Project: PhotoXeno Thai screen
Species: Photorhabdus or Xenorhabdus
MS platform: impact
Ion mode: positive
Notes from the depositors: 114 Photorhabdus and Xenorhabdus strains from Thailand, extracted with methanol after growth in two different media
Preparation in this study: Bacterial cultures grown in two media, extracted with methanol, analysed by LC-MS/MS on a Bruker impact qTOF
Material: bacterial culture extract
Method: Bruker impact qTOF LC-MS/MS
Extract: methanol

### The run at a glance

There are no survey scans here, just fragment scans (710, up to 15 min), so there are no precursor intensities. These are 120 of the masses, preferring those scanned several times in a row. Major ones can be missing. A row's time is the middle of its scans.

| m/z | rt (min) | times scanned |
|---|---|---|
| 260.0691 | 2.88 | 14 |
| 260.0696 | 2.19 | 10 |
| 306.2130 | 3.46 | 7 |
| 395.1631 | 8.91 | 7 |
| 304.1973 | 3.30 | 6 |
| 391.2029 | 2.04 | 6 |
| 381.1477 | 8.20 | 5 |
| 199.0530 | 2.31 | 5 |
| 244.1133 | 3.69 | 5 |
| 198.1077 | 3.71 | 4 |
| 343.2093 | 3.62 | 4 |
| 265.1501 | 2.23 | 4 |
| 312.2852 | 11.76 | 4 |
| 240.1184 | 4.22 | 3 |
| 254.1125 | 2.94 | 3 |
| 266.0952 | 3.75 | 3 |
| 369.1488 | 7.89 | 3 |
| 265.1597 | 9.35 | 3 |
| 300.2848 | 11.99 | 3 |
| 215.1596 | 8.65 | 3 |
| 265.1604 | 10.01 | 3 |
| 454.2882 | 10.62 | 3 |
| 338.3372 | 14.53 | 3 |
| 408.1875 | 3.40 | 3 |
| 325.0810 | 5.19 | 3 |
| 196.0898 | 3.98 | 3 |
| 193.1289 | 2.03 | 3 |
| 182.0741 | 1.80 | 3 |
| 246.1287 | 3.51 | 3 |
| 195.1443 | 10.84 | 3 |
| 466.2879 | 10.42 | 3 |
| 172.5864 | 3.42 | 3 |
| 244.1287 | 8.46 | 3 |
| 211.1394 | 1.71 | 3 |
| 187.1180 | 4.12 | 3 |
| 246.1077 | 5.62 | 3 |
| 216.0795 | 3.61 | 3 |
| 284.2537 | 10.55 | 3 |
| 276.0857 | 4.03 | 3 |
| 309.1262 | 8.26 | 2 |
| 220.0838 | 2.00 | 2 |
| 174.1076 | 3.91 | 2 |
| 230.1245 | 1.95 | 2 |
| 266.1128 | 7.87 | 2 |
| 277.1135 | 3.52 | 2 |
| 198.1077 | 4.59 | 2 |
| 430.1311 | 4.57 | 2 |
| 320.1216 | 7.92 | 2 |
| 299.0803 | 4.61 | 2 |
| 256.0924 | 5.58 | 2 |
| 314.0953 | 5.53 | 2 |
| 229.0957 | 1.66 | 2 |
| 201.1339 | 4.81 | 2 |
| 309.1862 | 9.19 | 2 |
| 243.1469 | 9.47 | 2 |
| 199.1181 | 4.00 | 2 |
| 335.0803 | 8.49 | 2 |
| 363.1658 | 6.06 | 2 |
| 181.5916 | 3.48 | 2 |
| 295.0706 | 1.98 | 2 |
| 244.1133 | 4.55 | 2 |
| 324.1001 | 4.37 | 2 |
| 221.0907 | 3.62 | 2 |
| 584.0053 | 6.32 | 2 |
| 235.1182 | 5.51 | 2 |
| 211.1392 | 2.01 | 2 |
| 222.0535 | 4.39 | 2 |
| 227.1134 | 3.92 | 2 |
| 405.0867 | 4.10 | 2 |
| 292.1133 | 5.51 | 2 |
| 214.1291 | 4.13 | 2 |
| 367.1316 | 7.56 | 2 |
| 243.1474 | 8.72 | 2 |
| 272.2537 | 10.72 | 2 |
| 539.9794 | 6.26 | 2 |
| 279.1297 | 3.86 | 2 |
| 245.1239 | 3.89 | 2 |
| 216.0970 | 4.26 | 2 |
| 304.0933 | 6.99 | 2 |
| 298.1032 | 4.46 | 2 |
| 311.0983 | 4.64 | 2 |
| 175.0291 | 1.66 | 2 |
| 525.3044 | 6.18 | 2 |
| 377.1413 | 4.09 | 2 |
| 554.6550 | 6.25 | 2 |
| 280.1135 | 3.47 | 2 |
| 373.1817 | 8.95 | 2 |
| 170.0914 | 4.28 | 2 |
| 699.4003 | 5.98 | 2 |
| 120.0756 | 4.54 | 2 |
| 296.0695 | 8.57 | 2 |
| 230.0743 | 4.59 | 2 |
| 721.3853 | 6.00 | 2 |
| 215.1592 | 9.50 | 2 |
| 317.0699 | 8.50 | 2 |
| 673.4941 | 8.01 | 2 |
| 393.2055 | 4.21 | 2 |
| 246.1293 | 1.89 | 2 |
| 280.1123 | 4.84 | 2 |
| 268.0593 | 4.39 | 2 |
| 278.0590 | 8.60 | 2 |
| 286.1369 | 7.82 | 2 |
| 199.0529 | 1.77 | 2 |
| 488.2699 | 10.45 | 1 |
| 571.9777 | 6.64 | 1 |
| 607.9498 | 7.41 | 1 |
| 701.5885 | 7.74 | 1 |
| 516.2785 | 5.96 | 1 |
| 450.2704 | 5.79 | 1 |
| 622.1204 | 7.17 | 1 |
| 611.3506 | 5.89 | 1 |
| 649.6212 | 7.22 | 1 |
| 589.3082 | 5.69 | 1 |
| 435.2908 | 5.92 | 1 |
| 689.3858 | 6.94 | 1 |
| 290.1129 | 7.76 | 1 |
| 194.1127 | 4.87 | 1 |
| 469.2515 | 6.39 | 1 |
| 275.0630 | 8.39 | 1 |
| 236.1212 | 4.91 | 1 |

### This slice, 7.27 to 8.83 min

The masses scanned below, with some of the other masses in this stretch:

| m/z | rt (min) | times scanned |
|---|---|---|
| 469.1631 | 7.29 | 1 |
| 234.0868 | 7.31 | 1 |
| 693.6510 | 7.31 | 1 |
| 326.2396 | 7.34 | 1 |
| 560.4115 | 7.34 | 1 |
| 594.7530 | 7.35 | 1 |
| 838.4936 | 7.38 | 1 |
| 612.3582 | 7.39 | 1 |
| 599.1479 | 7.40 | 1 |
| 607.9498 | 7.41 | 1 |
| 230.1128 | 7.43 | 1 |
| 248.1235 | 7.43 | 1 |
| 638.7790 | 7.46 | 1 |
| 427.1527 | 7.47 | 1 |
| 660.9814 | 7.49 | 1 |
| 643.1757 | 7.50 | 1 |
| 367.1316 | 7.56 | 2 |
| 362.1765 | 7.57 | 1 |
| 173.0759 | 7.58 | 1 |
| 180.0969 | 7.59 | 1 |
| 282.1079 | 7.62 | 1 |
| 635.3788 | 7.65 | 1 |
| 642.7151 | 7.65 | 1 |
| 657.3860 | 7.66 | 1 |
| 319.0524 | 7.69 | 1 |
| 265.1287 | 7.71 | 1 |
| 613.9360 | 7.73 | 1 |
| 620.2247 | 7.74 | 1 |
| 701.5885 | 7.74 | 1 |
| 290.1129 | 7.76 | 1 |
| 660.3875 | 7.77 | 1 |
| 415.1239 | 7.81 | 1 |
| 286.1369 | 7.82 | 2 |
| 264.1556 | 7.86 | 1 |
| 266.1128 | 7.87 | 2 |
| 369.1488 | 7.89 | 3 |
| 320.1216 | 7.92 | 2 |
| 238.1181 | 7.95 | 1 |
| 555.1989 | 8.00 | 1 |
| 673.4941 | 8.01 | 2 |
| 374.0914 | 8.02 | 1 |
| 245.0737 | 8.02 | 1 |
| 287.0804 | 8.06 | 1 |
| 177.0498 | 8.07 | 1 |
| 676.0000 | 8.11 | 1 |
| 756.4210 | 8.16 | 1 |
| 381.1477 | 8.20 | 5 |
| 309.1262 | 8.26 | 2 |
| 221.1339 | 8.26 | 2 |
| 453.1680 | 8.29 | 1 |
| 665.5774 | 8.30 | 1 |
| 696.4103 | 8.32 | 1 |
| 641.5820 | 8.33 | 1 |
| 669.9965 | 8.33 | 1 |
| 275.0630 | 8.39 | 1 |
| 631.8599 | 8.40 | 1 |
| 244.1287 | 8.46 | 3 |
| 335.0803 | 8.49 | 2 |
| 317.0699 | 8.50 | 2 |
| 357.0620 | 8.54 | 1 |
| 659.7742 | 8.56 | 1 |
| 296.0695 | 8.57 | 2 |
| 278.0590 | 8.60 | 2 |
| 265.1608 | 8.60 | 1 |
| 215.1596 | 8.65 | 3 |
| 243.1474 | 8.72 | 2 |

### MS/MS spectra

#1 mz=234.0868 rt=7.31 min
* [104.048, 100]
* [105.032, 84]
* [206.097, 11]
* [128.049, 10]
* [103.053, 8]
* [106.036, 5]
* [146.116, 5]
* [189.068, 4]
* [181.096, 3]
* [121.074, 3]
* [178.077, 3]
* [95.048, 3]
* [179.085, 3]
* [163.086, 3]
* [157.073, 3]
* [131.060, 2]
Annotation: Tentative composition C14H13NNaO+. Another ion of the same compound would help confirm this.
Annotated peaks: m/z 128.049 C9H6N+

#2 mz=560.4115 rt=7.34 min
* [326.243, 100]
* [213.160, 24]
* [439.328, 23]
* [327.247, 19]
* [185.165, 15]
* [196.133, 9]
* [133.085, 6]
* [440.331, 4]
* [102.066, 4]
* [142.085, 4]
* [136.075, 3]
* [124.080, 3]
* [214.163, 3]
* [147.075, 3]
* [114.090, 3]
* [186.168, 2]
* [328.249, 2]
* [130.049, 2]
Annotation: [M+H]+ of C31H53N5O4; a weak lead is CNC(C(=O)NC(C(=O)N(C)C(C(=O)N(C)C(C(=O)NCCc1ccccc1)C(C)C)C(C)C)C(C)C)C(C)C or something close to it. Class: Carboxylic acids and derivatives.
Annotated peaks: m/z 102.066 C3H8N3O+; m/z 185.165 C10H21N2O+; m/z 196.133 C11H18NO2+; m/z 213.160 C11H21N2O2+

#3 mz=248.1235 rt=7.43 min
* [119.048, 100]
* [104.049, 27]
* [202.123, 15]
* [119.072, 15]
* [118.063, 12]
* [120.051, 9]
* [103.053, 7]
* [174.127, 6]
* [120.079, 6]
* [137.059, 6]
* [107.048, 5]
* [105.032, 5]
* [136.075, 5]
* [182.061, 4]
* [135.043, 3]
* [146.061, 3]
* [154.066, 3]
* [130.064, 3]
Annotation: Tentative composition C14H18NO3+. Another ion of the same compound would help confirm this.
Annotated peaks: m/z 103.053 C8H7+; m/z 104.049 C7H6N+; m/z 105.032 C7H5O+; m/z 107.048 C7H7O+; m/z 118.063 C8H8N+; m/z 119.048 C8H7O+; m/z 120.079 C8H10N+; m/z 136.075 C8H10NO+; m/z 137.059 C8H9O2+; m/z 174.127 C12H16N+ loss of C2H2O3; m/z 182.061 C12H8NO+; m/z 202.123 C13H16NO+ loss of CH2O2

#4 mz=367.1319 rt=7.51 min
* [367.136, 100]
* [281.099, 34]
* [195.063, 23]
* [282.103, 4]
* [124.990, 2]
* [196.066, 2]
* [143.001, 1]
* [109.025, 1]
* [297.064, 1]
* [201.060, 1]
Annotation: The ion is C16H24NaO8+.

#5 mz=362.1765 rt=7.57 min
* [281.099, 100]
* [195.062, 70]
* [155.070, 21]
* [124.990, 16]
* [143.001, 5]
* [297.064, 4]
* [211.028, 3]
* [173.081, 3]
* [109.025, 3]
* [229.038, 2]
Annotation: [M+NH4]+ of C16H24O8; best candidate, uncertain: CC1CC(=O)OC(C)CC(=O)OC(C)CC(=O)OC(C)CC(=O)O1. Another ion of the same compound would help confirm this.
Annotated peaks: m/z 155.070 C8H11O3+; m/z 195.062 C10H11O4+; m/z 281.099 C14H17O6+

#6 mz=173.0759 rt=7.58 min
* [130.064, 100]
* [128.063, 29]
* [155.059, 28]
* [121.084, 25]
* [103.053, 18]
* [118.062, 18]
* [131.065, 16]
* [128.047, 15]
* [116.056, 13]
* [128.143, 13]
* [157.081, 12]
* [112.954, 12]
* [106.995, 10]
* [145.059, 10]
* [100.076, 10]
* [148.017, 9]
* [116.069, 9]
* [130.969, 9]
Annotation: Low-mass fragments fit 121.084 C5H13O3+.

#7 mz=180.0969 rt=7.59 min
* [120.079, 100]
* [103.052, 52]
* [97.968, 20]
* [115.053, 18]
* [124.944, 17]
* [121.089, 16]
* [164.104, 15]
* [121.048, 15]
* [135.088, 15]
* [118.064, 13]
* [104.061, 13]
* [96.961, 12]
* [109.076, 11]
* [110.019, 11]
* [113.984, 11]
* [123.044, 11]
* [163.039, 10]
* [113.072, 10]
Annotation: Low-mass fragments fit 113.072 C5H9N2O+.

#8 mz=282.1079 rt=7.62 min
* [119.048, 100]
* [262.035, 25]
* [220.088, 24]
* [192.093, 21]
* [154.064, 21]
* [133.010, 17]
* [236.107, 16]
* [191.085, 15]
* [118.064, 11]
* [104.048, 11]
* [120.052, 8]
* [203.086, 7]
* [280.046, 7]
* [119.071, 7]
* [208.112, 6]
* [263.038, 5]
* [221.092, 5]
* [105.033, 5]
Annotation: Candidate ion formulas, none certain: C17H16NO3+, score 0.11.

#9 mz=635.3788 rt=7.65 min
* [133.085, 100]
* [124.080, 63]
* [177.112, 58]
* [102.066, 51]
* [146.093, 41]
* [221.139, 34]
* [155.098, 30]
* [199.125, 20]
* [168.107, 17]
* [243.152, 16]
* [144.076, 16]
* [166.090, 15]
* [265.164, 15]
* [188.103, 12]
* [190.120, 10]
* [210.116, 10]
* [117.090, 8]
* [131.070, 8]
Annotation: [M+H]+ of C28H58O15; probably HO-PEG14-OH, OCCOCCOCCOCCOCCOCCOCCOCCOCCOCCOCCOCCOCCOCCO or a near isomer. Class: Organooxygen compounds.
Annotated peaks: m/z 117.090 C6H13O2+; m/z 131.070 C6H11O3+; m/z 133.085 C6H13O3+; m/z 177.112 C8H17O4+; m/z 221.139 C10H21O5+; m/z 265.164 C12H25O6+
Chance of each structure for C28H58O15 [M+H]+: HO-PEG14-OH, OCCOCCOCCOCCOCCOCCOCCOCCOCCOCCOCCOCCOCCOCCO 0.43; something else 0.57

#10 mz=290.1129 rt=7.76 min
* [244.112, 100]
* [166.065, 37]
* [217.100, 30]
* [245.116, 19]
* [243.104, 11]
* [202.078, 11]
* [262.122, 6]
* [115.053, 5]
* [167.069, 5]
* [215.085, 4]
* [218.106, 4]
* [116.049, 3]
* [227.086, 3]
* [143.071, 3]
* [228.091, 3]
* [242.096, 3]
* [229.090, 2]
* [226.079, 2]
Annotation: Probably not a sample metabolite as such: calcium adduct ion, CaC15H22O3+.

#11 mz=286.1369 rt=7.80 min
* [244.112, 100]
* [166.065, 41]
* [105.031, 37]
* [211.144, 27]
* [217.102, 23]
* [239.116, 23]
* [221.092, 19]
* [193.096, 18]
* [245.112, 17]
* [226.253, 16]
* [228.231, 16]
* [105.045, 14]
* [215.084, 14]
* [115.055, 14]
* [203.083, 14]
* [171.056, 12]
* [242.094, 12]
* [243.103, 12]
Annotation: Tentative composition C15H21NNaO3+. Another ion of the same compound would help confirm this. Much of the strong signal is not assigned to this ion.

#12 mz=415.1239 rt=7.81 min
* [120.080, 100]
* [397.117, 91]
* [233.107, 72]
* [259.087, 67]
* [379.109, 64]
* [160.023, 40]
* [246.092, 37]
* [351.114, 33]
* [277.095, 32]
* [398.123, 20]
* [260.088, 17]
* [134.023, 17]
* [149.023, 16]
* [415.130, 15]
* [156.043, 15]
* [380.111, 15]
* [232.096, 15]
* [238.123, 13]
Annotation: Tentative composition C24H19N2O5+.
Annotated peaks: m/z 120.080 C8H10N+; m/z 134.023 C7H4NO2+; m/z 149.023 C8H5O3+; m/z 156.043 C10H6NO+; m/z 160.023 C5H6NO5+; m/z 233.107 C16H13N2+; m/z 246.092 C17H12NO+; m/z 259.087 C17H11N2O+; m/z 277.095 C17H13N2O2+; m/z 351.114 C23H15N2O2+ loss of CH2O2 + H2O; m/z 379.109 C24H15N2O3+ loss of 2 H2O; m/z 397.117 C24H17N2O4+ loss of H2O; m/z 415.130 C24H19N2O5+ (precursor)
Chance of each structure for C24H18N2O5 [M+H]+: O=C(O)c1ccccc1Nc1cc(COc2ccccc2C(=O)O)nc2ccccc12 0.21; something else 0.79

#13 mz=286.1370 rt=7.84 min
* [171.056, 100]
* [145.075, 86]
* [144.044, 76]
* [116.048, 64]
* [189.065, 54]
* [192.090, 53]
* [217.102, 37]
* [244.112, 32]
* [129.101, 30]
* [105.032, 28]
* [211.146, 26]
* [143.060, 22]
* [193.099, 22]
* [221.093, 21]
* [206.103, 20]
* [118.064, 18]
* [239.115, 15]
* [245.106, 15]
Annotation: Tentative composition C15H21NNaO3+. Another ion of the same compound would help confirm this.
Annotated peaks: m/z 118.064 C8H8N+; m/z 144.044 C9H6NO+

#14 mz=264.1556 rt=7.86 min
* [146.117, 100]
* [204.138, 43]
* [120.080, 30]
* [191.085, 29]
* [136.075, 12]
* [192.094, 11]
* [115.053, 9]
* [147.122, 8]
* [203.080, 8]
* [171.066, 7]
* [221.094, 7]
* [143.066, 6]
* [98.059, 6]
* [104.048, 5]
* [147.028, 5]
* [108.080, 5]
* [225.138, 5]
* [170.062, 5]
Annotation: Ion C15H22NO3+, likely [M+H]+ of C15H21NO3; structure open. This scan alone may not settle the call.
Annotated peaks: m/z 98.059 C5H8NO+; m/z 104.048 C7H6N+; m/z 108.080 C7H10N+; m/z 115.053 C9H7+; m/z 120.080 C8H10N+; m/z 136.075 C8H10NO+; m/z 146.117 C7H16NO2+; m/z 204.138 C13H18NO+ loss of C2H4O2

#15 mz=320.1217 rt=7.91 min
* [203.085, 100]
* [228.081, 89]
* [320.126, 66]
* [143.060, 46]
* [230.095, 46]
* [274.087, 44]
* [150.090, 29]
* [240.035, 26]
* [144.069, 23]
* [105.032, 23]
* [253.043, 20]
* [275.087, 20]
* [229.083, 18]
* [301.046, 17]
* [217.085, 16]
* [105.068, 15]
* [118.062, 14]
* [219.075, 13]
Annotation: Likely metal adduct ion.

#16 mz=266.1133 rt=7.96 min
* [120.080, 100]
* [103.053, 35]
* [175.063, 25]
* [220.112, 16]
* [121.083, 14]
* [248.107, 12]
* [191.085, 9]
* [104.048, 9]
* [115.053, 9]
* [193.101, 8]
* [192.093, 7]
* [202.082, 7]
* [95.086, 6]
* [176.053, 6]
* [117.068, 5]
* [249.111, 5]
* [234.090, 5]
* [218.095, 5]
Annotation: Tentative composition C17H16NO2+. This scan alone may not settle the call.
Annotated peaks: m/z 95.086 C7H11+; m/z 103.053 C8H7+; m/z 104.048 C7H6N+; m/z 115.053 C9H7+; m/z 117.068 C9H9+; m/z 120.080 C8H10N+; m/z 191.085 C15H11+ loss of C2H5NO2; m/z 193.101 C15H13+ loss of C2H3NO2; m/z 218.095 C16H12N+ loss of CH4O2; m/z 220.112 C16H14N+ loss of CH2O2; m/z 234.090 C16H12NO+ loss of CH4O; m/z 248.107 C17H14NO+ loss of H2O

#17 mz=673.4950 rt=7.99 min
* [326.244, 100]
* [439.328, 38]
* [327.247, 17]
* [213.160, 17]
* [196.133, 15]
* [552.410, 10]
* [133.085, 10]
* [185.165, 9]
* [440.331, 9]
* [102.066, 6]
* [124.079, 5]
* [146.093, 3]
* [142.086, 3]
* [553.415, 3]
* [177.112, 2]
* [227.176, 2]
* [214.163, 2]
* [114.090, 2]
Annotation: Ion C37H65N6O5+, likely [M+H]+ of C37H64N6O5; structure open. Class: Carboxylic acids and derivatives.
Annotated peaks: m/z 102.066 C3H8N3O+; m/z 185.165 C10H21N2O+; m/z 196.133 C11H18NO2+; m/z 213.160 C11H21N2O2+
Chance of each structure for C37H64N6O5 [M+H]+: CNC(C(=O)NC(C(=O)N(C)C(C(=O)N(C)C(C(=O)N(C)C(C(=O)NCCc1ccccc1)C(C)C)C(C)C)C(C)C)C(C)C)C(C)C 0.50; something else 0.50

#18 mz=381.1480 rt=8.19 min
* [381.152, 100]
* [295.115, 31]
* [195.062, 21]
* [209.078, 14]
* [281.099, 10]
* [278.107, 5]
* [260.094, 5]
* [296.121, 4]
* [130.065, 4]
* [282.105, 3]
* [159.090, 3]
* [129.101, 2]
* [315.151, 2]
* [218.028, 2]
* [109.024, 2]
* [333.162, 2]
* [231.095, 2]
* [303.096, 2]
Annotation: Ion C17H26NaO8+, likely [M+Na]+ of C17H26O8; structure open.
Annotated peaks: m/z 109.024 C4H6NaO2+; m/z 381.152 C17H26NaO8+ (precursor)
Chance of each structure for C17H26O8 [M+Na]+: CC1CCC(=O)OC(C)CC(=O)OC(C)CC(=O)OC(C)CC(=O)O1 (in silico) 0.15; CCC1CC(=O)OC(C)CC(=O)OC(C)CC(=O)OC(C)CC(=O)O1 (in silico) 0.05; something else 0.80

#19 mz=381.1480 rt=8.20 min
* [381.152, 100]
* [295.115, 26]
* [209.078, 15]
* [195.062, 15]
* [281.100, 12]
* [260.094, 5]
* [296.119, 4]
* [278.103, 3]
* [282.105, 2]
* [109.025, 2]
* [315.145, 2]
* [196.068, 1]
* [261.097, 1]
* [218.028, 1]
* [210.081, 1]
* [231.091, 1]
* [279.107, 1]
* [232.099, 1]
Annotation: Ion C17H26NaO8+, likely [M+Na]+ of C17H26O8; structure open.
Annotated peaks: m/z 109.025 C4H6NaO2+; m/z 315.145 C15H23O7+ loss of C2H3NaO; m/z 381.152 C17H26NaO8+ (precursor)
Chance of each structure for C17H26O8 [M+Na]+: CC1CCC(=O)OC(C)CC(=O)OC(C)CC(=O)OC(C)CC(=O)O1 (in silico) 0.15; CCC1CC(=O)OC(C)CC(=O)OC(C)CC(=O)OC(C)CC(=O)O1 (in silico) 0.05; something else 0.80

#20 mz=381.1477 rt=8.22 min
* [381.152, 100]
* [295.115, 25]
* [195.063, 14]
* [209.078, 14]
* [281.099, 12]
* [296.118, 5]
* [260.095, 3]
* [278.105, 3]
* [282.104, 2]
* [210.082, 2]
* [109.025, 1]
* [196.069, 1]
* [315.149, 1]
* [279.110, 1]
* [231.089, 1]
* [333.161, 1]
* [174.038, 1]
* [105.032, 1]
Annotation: Ion C17H26NaO8+, likely [M+Na]+ of C17H26O8; structure open.
Annotated peaks: m/z 109.025 C4H6NaO2+; m/z 381.152 C17H26NaO8+ (precursor)
Chance of each structure for C17H26O8 [M+Na]+: CC1CCC(=O)OC(C)CC(=O)OC(C)CC(=O)OC(C)CC(=O)O1 (in silico) 0.15; CCC1CC(=O)OC(C)CC(=O)OC(C)CC(=O)OC(C)CC(=O)O1 (in silico) 0.05; something else 0.80

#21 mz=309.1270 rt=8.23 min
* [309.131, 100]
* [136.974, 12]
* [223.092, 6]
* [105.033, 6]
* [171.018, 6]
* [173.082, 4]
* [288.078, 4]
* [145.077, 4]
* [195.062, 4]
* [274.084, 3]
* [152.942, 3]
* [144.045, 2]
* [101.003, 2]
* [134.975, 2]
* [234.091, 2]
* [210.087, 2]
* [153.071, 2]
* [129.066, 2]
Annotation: Neutral losses: C6H12O6 to 129.066.

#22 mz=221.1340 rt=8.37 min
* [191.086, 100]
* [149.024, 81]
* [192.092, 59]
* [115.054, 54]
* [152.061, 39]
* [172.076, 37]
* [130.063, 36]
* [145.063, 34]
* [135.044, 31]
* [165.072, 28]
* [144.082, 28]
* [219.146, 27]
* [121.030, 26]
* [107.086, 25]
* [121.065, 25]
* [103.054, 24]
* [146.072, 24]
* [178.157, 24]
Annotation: Neutral losses: C4H8 to 165.072. Low-mass fragments fit 107.086 C8H11+.

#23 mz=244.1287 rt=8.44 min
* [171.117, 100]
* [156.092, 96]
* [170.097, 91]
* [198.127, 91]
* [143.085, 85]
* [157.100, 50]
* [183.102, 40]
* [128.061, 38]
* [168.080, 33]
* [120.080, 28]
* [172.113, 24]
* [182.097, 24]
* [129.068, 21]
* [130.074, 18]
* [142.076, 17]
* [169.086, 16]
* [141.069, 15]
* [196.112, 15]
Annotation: Ion C15H18NO2+, likely [M+H]+ of C15H17NO2; structure open.
Annotated peaks: m/z 120.080 C8H10N+; m/z 129.068 C10H9+; m/z 141.069 C11H9+; m/z 143.085 C11H11+; m/z 157.100 C12H13+ loss of C3H5NO2; m/z 168.080 C12H10N+ loss of C3H8O2; m/z 170.097 C12H12N+ loss of C3H6O2; m/z 171.117 C13H15+ loss of C2H3NO2; m/z 172.113 C12H14N+ loss of C3H4O2; m/z 182.097 C13H12N+ loss of C2H6O2; m/z 196.112 C14H14N+ loss of CH4O2; m/z 198.127 C14H16N+ loss of CH2O2

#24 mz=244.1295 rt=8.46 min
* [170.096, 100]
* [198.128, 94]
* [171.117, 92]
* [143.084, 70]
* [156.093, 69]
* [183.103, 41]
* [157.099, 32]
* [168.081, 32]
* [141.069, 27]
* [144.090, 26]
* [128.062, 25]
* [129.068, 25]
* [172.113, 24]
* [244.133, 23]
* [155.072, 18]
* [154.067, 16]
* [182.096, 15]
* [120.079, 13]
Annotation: Ion C15H18NO2+, likely [M+H]+ of C15H17NO2; structure open.
Annotated peaks: m/z 120.079 C8H10N+; m/z 129.068 C10H9+; m/z 141.069 C11H9+; m/z 143.084 C11H11+; m/z 157.099 C12H13+ loss of C3H5NO2; m/z 168.081 C12H10N+ loss of C3H8O2; m/z 170.096 C12H12N+ loss of C3H6O2; m/z 171.117 C13H15+ loss of C2H3NO2; m/z 182.096 C13H12N+ loss of C2H6O2; m/z 198.128 C14H16N+ loss of CH2O2; m/z 244.133 C15H18NO2+ (precursor)

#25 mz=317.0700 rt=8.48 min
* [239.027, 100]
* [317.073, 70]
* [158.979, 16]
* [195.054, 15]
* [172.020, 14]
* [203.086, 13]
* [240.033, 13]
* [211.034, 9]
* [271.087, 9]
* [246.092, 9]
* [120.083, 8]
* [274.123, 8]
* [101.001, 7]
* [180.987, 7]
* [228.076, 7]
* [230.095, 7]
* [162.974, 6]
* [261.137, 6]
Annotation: Tentative composition C19H13N2OS+. Another ion of the same compound would help confirm this.
Annotated peaks: m/z 172.020 C10H6NS+; m/z 195.054 C12H7N2O+; m/z 203.086 C16H11+; m/z 230.095 C17H12N+ loss of C2HNOS; m/z 239.027 C13H7N2OS+ loss of C6H6; m/z 246.092 C17H12NO+ loss of C2HNS; m/z 271.087 C18H11N2O+ loss of CH2S; m/z 317.073 C19H13N2OS+ (precursor)

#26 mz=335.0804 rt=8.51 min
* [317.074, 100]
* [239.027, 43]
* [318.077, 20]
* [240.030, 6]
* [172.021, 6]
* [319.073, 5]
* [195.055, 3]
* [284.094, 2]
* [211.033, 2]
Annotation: Ion C19H15N2O2S+, likely [M+H]+ of C19H14N2O2S; structure open.
Annotated peaks: m/z 172.021 C10H6NS+; m/z 239.027 C13H7N2OS+ loss of C6H8O; m/z 317.074 C19H13N2OS+ loss of H2O

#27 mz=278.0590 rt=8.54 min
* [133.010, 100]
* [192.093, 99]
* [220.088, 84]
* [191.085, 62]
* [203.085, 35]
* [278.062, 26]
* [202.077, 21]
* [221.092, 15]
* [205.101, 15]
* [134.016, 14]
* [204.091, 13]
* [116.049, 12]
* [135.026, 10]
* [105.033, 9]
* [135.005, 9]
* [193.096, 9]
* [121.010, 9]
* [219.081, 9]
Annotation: Candidate ion formulas, none certain: C17H12NOS+, score 0.08.

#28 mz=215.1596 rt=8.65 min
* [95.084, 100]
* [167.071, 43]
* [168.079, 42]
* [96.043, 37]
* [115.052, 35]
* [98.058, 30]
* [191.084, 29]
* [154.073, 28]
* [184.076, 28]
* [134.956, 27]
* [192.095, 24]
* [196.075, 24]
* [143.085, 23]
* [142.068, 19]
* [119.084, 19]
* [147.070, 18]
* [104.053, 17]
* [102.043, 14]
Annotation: No annotation.

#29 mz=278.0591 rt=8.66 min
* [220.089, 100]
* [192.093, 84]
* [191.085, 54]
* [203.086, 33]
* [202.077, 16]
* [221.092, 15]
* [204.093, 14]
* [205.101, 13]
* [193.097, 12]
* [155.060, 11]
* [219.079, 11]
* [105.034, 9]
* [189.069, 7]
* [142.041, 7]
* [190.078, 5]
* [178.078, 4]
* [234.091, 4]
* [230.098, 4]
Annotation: Candidate ion formulas, none certain: C17H12NOS+, score 0.09.

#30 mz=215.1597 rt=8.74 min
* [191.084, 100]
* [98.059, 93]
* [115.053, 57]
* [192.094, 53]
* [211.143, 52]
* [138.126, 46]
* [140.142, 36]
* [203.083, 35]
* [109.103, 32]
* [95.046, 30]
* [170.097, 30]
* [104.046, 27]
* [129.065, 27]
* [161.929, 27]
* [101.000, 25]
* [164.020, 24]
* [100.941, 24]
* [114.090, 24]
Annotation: Low-mass fragments fit 140.142 C9H18N+.

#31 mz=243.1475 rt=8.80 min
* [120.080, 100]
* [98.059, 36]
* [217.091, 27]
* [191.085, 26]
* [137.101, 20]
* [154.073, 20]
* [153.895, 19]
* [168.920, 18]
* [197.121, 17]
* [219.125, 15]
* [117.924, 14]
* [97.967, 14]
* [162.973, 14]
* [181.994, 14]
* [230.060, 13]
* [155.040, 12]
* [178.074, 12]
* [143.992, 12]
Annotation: Tentative composition C15H19N2O+. This scan alone may not settle the call. Much of the strong signal is not assigned to this ion.

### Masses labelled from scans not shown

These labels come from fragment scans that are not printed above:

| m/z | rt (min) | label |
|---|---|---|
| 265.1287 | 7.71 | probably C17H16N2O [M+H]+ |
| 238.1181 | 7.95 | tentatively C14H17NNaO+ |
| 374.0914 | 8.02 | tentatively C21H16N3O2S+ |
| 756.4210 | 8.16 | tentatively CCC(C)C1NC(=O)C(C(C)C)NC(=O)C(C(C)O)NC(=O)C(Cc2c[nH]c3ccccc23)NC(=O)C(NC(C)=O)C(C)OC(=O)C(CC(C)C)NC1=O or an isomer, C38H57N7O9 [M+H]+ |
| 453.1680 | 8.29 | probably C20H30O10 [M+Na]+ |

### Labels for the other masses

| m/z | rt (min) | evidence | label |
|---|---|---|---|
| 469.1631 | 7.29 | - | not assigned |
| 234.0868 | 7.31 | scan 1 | tentatively C14H13NNaO+ |
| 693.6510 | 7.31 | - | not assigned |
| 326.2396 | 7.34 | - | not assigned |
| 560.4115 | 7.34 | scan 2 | tentatively CNC(C(=O)NC(C(=O)N(C)C(C(=O)N(C)C(C(=O)NCCc1ccccc1)C(C)C)C(C)C)C(C)C)C(C)C or an isomer, C31H53N5O4 [M+H]+ |
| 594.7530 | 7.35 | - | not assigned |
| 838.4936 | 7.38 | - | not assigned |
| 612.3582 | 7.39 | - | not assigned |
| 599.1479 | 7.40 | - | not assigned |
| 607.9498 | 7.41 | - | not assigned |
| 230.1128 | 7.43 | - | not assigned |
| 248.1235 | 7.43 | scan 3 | tentatively C14H18NO3+ |
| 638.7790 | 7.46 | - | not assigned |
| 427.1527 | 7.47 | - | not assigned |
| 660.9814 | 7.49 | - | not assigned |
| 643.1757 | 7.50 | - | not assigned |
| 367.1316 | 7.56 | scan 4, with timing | probably [M+Na]+ of the molecule that gives 362.1765 (tentatively CC1CC(=O)OC(C)CC(=O)OC(C)CC(=O)OC(C)CC(=O)O1) |
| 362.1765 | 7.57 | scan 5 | tentatively CC1CC(=O)OC(C)CC(=O)OC(C)CC(=O)OC(C)CC(=O)O1, C16H24O8 [M+NH4]+ |
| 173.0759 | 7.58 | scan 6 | not assigned |
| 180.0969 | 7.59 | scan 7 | not assigned |
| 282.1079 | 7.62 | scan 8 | not assigned |
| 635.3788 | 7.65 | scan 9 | likely HO-PEG14-OH or an isomer, C28H58O15 [M+H]+, usually a lab contaminant |
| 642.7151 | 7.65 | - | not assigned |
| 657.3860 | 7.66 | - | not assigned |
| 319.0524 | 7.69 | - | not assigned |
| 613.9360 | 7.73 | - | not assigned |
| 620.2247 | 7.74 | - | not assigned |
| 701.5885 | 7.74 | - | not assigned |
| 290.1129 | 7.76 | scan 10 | probably a calcium adduct ion |
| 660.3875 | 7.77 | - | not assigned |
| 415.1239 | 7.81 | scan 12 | tentatively C24H19N2O5+ |
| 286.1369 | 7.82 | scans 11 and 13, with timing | probably [M+Na]+ of the molecule that gives 264.1556 (C15H21NO3) |
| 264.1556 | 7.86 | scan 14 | probably C15H21NO3 [M+H]+ |
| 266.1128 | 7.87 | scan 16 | tentatively C17H16NO2+ |
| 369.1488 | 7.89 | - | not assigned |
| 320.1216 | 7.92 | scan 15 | probably a metal adduct ion |
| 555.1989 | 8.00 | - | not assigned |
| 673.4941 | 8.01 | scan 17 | probably C37H64N6O5 [M+H]+ |
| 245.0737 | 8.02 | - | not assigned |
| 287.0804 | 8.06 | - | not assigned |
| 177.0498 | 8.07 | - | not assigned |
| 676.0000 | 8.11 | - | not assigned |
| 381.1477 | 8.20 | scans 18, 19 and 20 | probably C17H26O8 [M+Na]+ |
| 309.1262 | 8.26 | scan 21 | not assigned |
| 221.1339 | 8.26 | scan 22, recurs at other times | not assigned (perhaps background, or a peak's tail) |
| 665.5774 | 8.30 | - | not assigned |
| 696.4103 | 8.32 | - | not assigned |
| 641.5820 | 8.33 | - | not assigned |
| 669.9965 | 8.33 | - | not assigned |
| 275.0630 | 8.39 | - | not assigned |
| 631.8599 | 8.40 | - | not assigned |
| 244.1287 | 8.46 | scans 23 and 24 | probably C15H17NO2 [M+H]+ |
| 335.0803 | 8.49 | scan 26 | probably C19H14N2O2S [M+H]+ |
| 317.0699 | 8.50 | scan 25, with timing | probably [M+H-H2O]+ of the molecule that gives 335.0803 (C19H14N2O2S) |
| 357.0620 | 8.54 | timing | probably [M+Na]+ of the molecule that gives 335.0803 (C19H14N2O2S) |
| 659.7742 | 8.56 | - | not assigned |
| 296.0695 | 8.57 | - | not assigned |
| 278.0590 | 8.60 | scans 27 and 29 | not assigned |
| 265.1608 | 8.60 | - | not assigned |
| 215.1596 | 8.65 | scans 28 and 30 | not assigned |
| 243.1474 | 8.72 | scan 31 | tentatively C15H19N2O+ (the spectrum may be mixed) |

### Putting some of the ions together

- At 7.57 min, 2 masses probably come from one molecule, tentatively CC1CC(=O)OC(C)CC(=O)OC(C)CC(=O)OC(C)CC(=O)O1 (C16H24O8): 362.1765 [M+NH4]+ and 367.1316 [M+Na]+.
- At 7.86 min, 2 masses probably come from one molecule, C15H21NO3: 264.1556 [M+H]+ and 286.1369 [M+Na]+.
- At 8.49 min, 3 masses probably come from one molecule, C19H14N2O2S: 335.0803 [M+H]+, 357.0620 [M+Na]+ and 317.0699 [M+H-H2O]+.